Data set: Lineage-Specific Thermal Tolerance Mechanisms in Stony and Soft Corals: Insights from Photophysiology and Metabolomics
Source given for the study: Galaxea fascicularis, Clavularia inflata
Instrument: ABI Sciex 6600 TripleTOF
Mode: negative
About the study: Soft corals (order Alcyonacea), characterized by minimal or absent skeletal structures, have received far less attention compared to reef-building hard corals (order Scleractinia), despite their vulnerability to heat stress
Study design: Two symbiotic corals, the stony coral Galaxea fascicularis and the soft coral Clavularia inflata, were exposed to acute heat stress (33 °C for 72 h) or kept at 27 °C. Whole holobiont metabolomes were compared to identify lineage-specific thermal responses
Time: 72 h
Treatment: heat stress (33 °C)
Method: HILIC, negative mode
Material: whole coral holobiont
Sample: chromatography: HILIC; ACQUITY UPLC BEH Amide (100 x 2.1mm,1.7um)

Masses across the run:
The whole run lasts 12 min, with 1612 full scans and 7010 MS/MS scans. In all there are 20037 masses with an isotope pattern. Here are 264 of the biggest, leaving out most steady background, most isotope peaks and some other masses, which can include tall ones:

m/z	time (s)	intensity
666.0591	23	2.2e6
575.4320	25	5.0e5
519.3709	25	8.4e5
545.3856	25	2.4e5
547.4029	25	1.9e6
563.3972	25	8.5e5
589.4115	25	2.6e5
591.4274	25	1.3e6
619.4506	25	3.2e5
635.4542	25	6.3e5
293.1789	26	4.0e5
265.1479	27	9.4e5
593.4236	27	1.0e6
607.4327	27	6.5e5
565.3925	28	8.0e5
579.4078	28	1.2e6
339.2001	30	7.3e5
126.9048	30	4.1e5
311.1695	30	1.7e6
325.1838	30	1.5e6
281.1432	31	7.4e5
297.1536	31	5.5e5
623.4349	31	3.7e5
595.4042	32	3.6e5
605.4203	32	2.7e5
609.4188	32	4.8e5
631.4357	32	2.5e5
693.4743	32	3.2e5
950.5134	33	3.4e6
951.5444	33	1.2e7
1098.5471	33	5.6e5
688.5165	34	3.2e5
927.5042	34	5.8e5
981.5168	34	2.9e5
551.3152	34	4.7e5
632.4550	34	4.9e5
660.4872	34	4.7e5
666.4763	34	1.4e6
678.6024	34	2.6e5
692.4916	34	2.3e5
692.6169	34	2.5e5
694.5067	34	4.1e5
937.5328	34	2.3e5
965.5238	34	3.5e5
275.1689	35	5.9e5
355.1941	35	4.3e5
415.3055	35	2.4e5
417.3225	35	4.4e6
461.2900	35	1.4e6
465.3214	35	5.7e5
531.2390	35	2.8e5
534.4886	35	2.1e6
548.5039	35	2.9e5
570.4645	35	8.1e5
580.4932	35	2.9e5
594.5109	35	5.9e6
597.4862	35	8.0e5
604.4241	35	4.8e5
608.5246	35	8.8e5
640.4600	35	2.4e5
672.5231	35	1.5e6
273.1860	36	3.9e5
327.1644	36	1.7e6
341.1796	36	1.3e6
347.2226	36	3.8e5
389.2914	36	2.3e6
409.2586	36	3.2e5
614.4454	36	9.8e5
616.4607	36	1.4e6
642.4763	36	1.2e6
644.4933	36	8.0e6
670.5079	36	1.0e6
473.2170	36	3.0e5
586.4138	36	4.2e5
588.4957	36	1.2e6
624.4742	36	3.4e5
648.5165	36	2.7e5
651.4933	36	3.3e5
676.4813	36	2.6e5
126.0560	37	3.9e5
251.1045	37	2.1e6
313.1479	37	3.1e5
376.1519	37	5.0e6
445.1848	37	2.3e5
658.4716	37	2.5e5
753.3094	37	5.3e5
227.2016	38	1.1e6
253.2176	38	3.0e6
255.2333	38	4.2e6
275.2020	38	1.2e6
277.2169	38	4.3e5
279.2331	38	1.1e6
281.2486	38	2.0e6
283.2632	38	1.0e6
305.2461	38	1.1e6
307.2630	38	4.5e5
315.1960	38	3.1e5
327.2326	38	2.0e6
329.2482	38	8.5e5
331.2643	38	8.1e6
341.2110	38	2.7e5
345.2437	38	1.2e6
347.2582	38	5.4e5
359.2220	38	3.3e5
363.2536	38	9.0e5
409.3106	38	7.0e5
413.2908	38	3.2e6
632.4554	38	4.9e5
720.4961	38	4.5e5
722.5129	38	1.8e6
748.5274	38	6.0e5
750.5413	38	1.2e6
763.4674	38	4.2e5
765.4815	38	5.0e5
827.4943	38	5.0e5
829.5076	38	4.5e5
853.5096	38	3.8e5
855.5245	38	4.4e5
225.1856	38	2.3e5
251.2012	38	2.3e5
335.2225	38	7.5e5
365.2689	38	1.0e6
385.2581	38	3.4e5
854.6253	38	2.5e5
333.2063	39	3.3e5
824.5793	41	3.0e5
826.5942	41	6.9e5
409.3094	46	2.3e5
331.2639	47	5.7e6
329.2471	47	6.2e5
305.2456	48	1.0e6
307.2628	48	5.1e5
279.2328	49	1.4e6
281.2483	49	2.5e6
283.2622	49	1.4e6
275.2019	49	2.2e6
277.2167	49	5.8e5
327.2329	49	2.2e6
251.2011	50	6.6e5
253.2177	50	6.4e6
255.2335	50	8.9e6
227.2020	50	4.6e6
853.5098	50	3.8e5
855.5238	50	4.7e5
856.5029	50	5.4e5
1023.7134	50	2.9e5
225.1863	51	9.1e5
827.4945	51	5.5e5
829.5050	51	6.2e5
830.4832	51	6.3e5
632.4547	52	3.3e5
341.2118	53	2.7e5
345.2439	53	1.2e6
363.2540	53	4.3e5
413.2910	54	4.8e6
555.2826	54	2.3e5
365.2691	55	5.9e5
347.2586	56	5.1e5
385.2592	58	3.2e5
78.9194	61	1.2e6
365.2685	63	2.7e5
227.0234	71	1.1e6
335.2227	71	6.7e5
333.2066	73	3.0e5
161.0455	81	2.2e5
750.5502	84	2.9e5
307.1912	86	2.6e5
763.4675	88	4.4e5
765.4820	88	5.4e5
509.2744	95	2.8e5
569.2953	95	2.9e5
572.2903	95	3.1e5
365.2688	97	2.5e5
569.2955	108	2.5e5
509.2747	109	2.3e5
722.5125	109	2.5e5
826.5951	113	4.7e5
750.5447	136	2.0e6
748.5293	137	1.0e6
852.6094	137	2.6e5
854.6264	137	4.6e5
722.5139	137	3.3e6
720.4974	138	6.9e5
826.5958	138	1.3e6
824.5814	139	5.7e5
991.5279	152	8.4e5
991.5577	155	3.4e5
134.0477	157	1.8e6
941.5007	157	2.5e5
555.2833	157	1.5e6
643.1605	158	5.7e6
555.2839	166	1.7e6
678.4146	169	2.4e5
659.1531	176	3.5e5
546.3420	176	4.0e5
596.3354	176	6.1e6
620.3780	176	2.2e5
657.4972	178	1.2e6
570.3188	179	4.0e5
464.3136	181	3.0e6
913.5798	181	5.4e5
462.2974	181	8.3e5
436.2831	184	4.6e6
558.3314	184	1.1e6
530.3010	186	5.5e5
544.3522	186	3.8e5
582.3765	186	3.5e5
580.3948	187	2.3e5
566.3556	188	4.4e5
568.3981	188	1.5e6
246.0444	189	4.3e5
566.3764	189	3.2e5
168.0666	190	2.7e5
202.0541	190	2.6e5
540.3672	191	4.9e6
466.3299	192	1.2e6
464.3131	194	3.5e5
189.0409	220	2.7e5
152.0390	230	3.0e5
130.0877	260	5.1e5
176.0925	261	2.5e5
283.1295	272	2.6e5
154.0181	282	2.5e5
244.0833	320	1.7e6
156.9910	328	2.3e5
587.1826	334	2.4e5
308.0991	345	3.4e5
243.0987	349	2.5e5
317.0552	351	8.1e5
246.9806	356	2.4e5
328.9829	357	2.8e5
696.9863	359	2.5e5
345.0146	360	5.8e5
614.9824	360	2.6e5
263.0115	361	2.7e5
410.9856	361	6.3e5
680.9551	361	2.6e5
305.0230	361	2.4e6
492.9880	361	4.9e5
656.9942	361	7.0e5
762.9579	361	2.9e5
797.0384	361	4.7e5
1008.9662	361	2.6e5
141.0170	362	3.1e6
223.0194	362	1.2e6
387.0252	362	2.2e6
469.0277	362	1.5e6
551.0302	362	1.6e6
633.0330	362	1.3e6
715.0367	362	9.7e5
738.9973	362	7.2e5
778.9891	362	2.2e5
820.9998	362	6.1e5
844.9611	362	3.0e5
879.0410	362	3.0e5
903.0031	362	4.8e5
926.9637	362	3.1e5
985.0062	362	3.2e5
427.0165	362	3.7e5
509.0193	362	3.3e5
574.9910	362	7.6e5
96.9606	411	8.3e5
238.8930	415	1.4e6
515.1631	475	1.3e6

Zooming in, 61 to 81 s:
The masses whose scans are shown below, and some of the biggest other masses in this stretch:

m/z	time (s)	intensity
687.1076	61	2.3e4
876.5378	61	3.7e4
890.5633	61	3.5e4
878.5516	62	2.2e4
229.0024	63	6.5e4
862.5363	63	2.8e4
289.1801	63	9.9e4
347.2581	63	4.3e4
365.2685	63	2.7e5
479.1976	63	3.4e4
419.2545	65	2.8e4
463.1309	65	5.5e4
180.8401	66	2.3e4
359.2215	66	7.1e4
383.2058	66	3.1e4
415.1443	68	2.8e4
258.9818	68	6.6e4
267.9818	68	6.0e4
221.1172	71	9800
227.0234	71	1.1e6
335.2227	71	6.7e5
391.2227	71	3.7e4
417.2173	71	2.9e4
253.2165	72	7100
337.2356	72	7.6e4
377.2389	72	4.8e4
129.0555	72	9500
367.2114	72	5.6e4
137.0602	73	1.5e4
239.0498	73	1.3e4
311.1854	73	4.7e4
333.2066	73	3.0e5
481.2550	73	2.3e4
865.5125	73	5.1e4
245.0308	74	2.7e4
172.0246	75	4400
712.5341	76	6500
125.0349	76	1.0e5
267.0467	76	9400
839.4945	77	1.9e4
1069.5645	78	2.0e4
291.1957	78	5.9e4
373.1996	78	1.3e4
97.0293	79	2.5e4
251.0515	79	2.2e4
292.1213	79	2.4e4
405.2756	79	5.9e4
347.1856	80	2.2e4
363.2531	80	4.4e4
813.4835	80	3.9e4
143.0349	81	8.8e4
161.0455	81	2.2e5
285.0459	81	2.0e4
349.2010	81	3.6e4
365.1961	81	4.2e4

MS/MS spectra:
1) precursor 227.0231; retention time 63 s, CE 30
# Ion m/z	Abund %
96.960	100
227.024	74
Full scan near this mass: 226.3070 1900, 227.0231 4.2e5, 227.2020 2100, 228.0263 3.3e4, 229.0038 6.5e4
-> Ion C6H11O7S-, likely [M-H]- of C6H12O7S; structure open.
Peaks: 227.024 C6H11O7S- precursor; 96.960 HO4S-

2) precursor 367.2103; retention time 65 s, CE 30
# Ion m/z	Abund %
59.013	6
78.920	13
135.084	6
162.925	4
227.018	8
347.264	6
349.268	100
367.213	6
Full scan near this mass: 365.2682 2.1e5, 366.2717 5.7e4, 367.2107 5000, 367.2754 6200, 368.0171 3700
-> The ion is C20H31O6-. This scan alone may not settle the call. Some main peaks are unassigned, so the spectrum may be mixed. The spectrum may be mixed.

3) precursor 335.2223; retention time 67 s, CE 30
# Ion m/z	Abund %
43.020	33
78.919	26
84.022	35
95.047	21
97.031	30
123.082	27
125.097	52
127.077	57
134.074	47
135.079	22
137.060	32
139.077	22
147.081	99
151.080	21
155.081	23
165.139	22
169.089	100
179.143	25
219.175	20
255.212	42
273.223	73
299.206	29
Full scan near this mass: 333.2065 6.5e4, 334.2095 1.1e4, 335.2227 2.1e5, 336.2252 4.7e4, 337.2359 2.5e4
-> The ion is C20H31O4-.
Peaks: 273.223 C19H29O- (loss of CH2O3); 255.212 C19H27- (loss of CH4O4); 219.175 C15H23O-; 179.143 C12H19O-; 147.081 C10H11O-; 139.077 C8H11O2-; 137.060 C8H9O2-; 134.074 C9H10O-•; 127.077 C7H11O2-; 125.097 C8H13O-; 123.082 C8H11O-; 97.031 C5H5O2-; 43.020 C2H3O-

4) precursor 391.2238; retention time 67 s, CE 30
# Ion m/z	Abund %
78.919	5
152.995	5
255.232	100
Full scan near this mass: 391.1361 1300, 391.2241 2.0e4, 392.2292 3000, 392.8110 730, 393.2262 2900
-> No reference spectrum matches. Candidate ion formulas, none certain: C19H36O6P-, score 0.59; C21H31N2O5-, score 0.41. Top candidate: [M-H]- of C19H37O6P. If C19H36O6P-: fragments: 255.232 C16H31O2-, 152.995 C3H6O5P-.

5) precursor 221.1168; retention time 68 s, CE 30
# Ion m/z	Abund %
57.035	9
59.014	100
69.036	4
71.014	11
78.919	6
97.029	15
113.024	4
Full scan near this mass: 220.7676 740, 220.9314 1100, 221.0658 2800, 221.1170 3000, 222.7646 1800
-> The ion is C13H17O3-.
Peaks: 113.024 C5H5O3-; 97.029 C5H5O2-; 71.014 C3H3O2-; 59.014 C2H3O2-; 57.035 C3H5O-

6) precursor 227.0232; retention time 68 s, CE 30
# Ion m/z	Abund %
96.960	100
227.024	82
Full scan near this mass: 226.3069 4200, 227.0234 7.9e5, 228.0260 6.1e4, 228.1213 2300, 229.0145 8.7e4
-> Ion C6H11O7S-, likely [M-H]- of C6H12O7S; structure open.
Peaks: 227.024 C6H11O7S- precursor; 96.960 HO4S-

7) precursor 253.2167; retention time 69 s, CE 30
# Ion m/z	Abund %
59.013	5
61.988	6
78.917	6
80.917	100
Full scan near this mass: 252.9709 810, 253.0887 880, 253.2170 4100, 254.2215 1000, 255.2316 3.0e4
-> Tentative composition C16H29O2-. Some main peaks are unassigned, so the spectrum may be mixed. The spectrum may be mixed.

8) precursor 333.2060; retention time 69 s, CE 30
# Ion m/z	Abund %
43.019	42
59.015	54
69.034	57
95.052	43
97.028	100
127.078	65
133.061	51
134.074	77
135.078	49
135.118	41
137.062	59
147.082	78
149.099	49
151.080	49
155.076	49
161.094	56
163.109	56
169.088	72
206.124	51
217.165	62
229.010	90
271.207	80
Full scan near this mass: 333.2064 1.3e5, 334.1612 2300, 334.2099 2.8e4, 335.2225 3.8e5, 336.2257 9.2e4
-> The ion is C20H29O4-.

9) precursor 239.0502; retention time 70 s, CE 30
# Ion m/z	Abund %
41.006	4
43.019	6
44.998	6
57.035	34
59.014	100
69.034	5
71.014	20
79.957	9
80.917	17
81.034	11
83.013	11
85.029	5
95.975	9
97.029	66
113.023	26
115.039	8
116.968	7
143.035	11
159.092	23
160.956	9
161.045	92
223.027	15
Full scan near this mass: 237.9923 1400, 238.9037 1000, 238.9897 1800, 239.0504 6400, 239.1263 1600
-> [M-H]- of C10H12N2O3S; best candidate, uncertain: 2-(1H-indol-3-yl)ethylsulfamic acid, O=S(=O)(O)NCCc1c[nH]c2ccccc12. This scan alone may not settle the call.
Peaks: 159.092 C10H11N2- (loss of SO3); 115.039 C5H7O3-; 113.023 C5H5O3-; 97.029 C5H5O2-; 85.029 C4H5O2-; 83.013 C4H3O2-; 81.034 C5H5O-; 71.014 C3H3O2-; 69.034 C4H5O-; 59.014 C2H3O2-; 57.035 C3H5O-; 44.998 CHO2-; 43.019 C2H3O-
Structure candidates for C10H12N2O3S [M-H]-, most likely first: 2-(1H-indol-3-yl)ethylsulfamic acid, O=S(=O)(O)NCCc1c[nH]c2ccccc12: 69%; other: 31%

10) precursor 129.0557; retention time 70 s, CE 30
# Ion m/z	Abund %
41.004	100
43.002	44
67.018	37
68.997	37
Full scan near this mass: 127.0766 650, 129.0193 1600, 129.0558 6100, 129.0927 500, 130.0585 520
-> Ion C6H9O3-, likely [M-H]- of C6H10O3; structure open.
Peaks: 67.018 C4H3O- (loss of C2H6O2); 41.004 C2HO- (loss of C4H8O2)
Structure candidates for C6H10O3 [M-H]-, most likely first: 5-hydroxy-2-methoxypent-1-en-3-one, C=C(OC)C(=O)CCO: 10%; 6-hydroxy-3-oxohexanal, O=CCC(=O)CCCO: 3%; other: 87%

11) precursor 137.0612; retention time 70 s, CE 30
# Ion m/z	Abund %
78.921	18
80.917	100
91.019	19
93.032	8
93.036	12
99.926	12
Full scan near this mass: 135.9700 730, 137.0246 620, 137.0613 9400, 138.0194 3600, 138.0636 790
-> The ion is C8H9O2-. This scan alone may not settle the call. Some main peaks are unassigned, so the spectrum may be mixed.

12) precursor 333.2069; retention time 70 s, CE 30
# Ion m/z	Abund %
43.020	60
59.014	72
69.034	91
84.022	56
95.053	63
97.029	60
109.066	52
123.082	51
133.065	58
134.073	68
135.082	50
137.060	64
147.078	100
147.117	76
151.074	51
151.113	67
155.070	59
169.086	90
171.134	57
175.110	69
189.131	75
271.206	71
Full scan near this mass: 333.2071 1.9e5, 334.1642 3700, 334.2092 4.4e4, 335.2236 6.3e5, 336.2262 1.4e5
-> Ion C20H29O4-, likely [M-H]- of C20H30O4; structure open.
Peaks: 271.206 C19H27O- (loss of CH2O3); 169.086 C9H13O3-; 151.113 C10H15O-; 147.117 C11H15-; 137.060 C8H9O2-; 135.082 C9H11O-; 134.073 C9H10O-•; 133.065 C9H9O-; 123.082 C8H11O-; 109.066 C7H9O-; 97.029 C5H5O2-; 69.034 C4H5O-; 59.014 C2H3O2-; 43.020 C2H3O-

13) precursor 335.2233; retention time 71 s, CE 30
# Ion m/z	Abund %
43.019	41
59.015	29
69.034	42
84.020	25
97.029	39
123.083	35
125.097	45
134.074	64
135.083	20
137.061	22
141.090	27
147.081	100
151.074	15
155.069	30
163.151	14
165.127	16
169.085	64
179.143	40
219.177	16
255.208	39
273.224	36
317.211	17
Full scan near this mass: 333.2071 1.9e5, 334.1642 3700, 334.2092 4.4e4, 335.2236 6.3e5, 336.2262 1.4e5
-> Ion C20H31O4-, likely [M-H]- of C20H32O4; structure open.
Peaks: 317.211 C20H29O3- (loss of H2O); 273.224 C19H29O- (loss of CH2O3); 179.143 C12H19O-; 165.127 C11H17O-; 147.081 C10H11O-; 137.061 C8H9O2-; 134.074 C9H10O-•; 125.097 C8H13O-; 97.029 C5H5O2-; 69.034 C4H5O-; 59.015 C2H3O2-; 43.019 C2H3O-

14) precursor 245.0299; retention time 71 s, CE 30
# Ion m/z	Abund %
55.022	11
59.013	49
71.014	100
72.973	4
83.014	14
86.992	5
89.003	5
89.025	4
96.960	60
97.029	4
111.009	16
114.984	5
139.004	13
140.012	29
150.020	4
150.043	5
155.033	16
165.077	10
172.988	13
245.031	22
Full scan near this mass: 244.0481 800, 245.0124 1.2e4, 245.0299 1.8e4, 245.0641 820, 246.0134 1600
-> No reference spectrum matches. No confident formula. Low-mass fragments fit 111.009 C5H3O3-, 83.014 C4H3O2-, 71.014 C3H3O2-, 59.013 C2H3O2-.

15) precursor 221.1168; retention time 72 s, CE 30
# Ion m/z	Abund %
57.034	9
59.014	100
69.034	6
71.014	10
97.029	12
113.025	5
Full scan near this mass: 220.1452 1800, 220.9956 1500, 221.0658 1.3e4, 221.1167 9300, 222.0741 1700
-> The ion is C13H17O3-.
Peaks: 113.025 C5H5O3-; 97.029 C5H5O2-; 71.014 C3H3O2-; 69.034 C4H5O-; 59.014 C2H3O2-; 57.034 C3H5O-

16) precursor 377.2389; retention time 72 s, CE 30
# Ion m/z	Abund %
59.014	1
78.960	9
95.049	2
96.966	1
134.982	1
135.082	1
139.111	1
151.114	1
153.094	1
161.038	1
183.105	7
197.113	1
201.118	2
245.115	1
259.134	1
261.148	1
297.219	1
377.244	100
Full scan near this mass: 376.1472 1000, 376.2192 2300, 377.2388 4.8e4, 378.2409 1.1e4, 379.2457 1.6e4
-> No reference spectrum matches. No confident formula. Low-mass fragments fit 151.114 C10H15O-, 59.014 C2H3O2-.

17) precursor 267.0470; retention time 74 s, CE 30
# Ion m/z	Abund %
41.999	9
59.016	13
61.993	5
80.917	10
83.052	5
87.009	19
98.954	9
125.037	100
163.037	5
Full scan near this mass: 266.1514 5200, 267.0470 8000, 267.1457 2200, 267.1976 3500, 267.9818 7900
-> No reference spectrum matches. Candidate ion formulas, none certain: C8H15N2O4S2-, score 0.15.

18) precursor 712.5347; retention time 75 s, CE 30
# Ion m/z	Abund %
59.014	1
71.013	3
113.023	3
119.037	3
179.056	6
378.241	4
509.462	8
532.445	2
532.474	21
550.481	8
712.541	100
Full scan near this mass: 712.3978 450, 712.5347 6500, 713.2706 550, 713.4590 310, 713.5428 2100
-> Ion C40H74NO9-, likely [M-H]- of C40H75NO9; structure open. Class: Sphingolipids.
Peaks: 712.541 C40H74NO9- precursor; 550.481 C34H64NO4-; 532.474 C34H62NO3-; 378.241 C22H34O5-•; 179.056 C6H11O6-; 119.037 C7H5NO-•; 113.023 C5H5O3-; 71.013 C3H3O2-; 59.014 C2H3O2-

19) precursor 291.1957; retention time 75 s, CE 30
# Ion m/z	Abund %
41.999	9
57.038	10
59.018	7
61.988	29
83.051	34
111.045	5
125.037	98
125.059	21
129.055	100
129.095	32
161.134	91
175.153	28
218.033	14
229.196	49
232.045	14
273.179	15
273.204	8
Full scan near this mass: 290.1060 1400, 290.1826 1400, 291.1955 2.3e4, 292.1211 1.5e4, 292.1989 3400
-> The ion is C18H27O3-. Class: Fatty Acyls.
Peaks: 229.196 C17H25- (loss of CH2O3); 161.134 C12H17-; 129.055 C6H9O3-; 111.045 C6H7O2-; 83.051 C5H7O-

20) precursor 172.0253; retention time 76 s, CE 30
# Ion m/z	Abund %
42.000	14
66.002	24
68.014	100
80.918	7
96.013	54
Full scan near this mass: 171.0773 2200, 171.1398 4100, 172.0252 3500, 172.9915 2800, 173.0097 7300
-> Ion C6H6NO5-, likely [M-H]- of C6H7NO5; structure open.
Peaks: 68.014 C3H2NO-; 42.000 CNO-
Structure candidates for C6H7NO5 [M-H]-, most likely first: methyl 2-[(4S)-2,5-dioxo-1,3-oxazolidin-4-yl]acetate, COC(=O)CC1NC(=O)OC1=O: 12%; other: 88%

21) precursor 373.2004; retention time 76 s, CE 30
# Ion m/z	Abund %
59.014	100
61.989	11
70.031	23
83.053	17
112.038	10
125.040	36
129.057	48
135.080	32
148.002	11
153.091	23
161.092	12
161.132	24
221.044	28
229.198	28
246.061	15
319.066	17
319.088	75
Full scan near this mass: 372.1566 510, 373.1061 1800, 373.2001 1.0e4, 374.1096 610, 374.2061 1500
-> The ion is C20H30NaO5-. This ion alone may not settle the call.
Peaks: 153.091 C7H14NaO2-; 135.080 C7H12NaO-; 129.057 C6H9O3-; 59.014 C2H3O2-

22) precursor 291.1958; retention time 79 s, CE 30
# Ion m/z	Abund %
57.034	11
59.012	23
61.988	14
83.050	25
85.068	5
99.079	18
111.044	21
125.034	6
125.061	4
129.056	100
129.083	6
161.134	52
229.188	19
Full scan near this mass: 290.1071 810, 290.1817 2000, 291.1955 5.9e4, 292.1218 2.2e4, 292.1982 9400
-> The ion is C18H27O3-. Class: Fatty Acyls.
Peaks: 161.134 C12H17-; 129.056 C6H9O3-; 125.061 C7H9O2-; 111.044 C6H7O2-; 83.050 C5H7O-; 57.034 C3H5O-

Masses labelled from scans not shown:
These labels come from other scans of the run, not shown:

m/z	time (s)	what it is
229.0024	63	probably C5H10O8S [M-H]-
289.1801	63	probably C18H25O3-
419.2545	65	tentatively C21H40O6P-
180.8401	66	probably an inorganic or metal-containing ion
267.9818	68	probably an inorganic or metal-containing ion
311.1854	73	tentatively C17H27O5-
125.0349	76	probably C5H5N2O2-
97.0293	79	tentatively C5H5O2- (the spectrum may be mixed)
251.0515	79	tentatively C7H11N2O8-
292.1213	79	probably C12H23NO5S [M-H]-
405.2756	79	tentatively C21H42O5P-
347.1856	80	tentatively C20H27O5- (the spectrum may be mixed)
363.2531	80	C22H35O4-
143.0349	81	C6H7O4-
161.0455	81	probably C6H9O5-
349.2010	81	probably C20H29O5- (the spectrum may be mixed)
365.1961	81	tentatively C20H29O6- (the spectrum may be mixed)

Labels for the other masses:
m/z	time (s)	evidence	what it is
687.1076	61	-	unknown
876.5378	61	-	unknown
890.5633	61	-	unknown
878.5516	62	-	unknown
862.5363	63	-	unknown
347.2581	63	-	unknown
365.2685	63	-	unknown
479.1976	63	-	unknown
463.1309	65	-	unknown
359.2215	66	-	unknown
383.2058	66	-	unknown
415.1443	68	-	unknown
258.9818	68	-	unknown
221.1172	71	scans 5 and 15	C13H17O3-
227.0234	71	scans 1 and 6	probably C6H12O7S [M-H]-
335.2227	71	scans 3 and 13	probably C20H32O4 [M-H]-
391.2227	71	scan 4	unknown
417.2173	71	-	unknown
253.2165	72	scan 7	tentatively C16H29O2- (the spectrum may be mixed)
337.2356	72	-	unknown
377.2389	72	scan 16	unknown
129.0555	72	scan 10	probably C6H10O3 [M-H]-
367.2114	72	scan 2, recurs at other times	probably C20H31O6- (the spectrum may be mixed) (perhaps background, or a peak's tail)
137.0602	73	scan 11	probably C8H9O2- (the spectrum may be mixed)
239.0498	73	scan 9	tentatively 2-(1H-indol-3-yl)ethylsulfamic acid, C10H12N2O3S [M-H]-
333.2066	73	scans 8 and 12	probably C20H30O4 [M-H]-
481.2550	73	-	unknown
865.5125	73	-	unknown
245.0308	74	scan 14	unknown
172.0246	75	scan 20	probably C6H7NO5 [M-H]-
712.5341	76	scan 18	probably C40H75NO9 [M-H]-
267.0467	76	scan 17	unknown
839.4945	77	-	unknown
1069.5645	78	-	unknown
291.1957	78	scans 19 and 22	C18H27O3-
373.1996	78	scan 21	probably C20H30NaO5-
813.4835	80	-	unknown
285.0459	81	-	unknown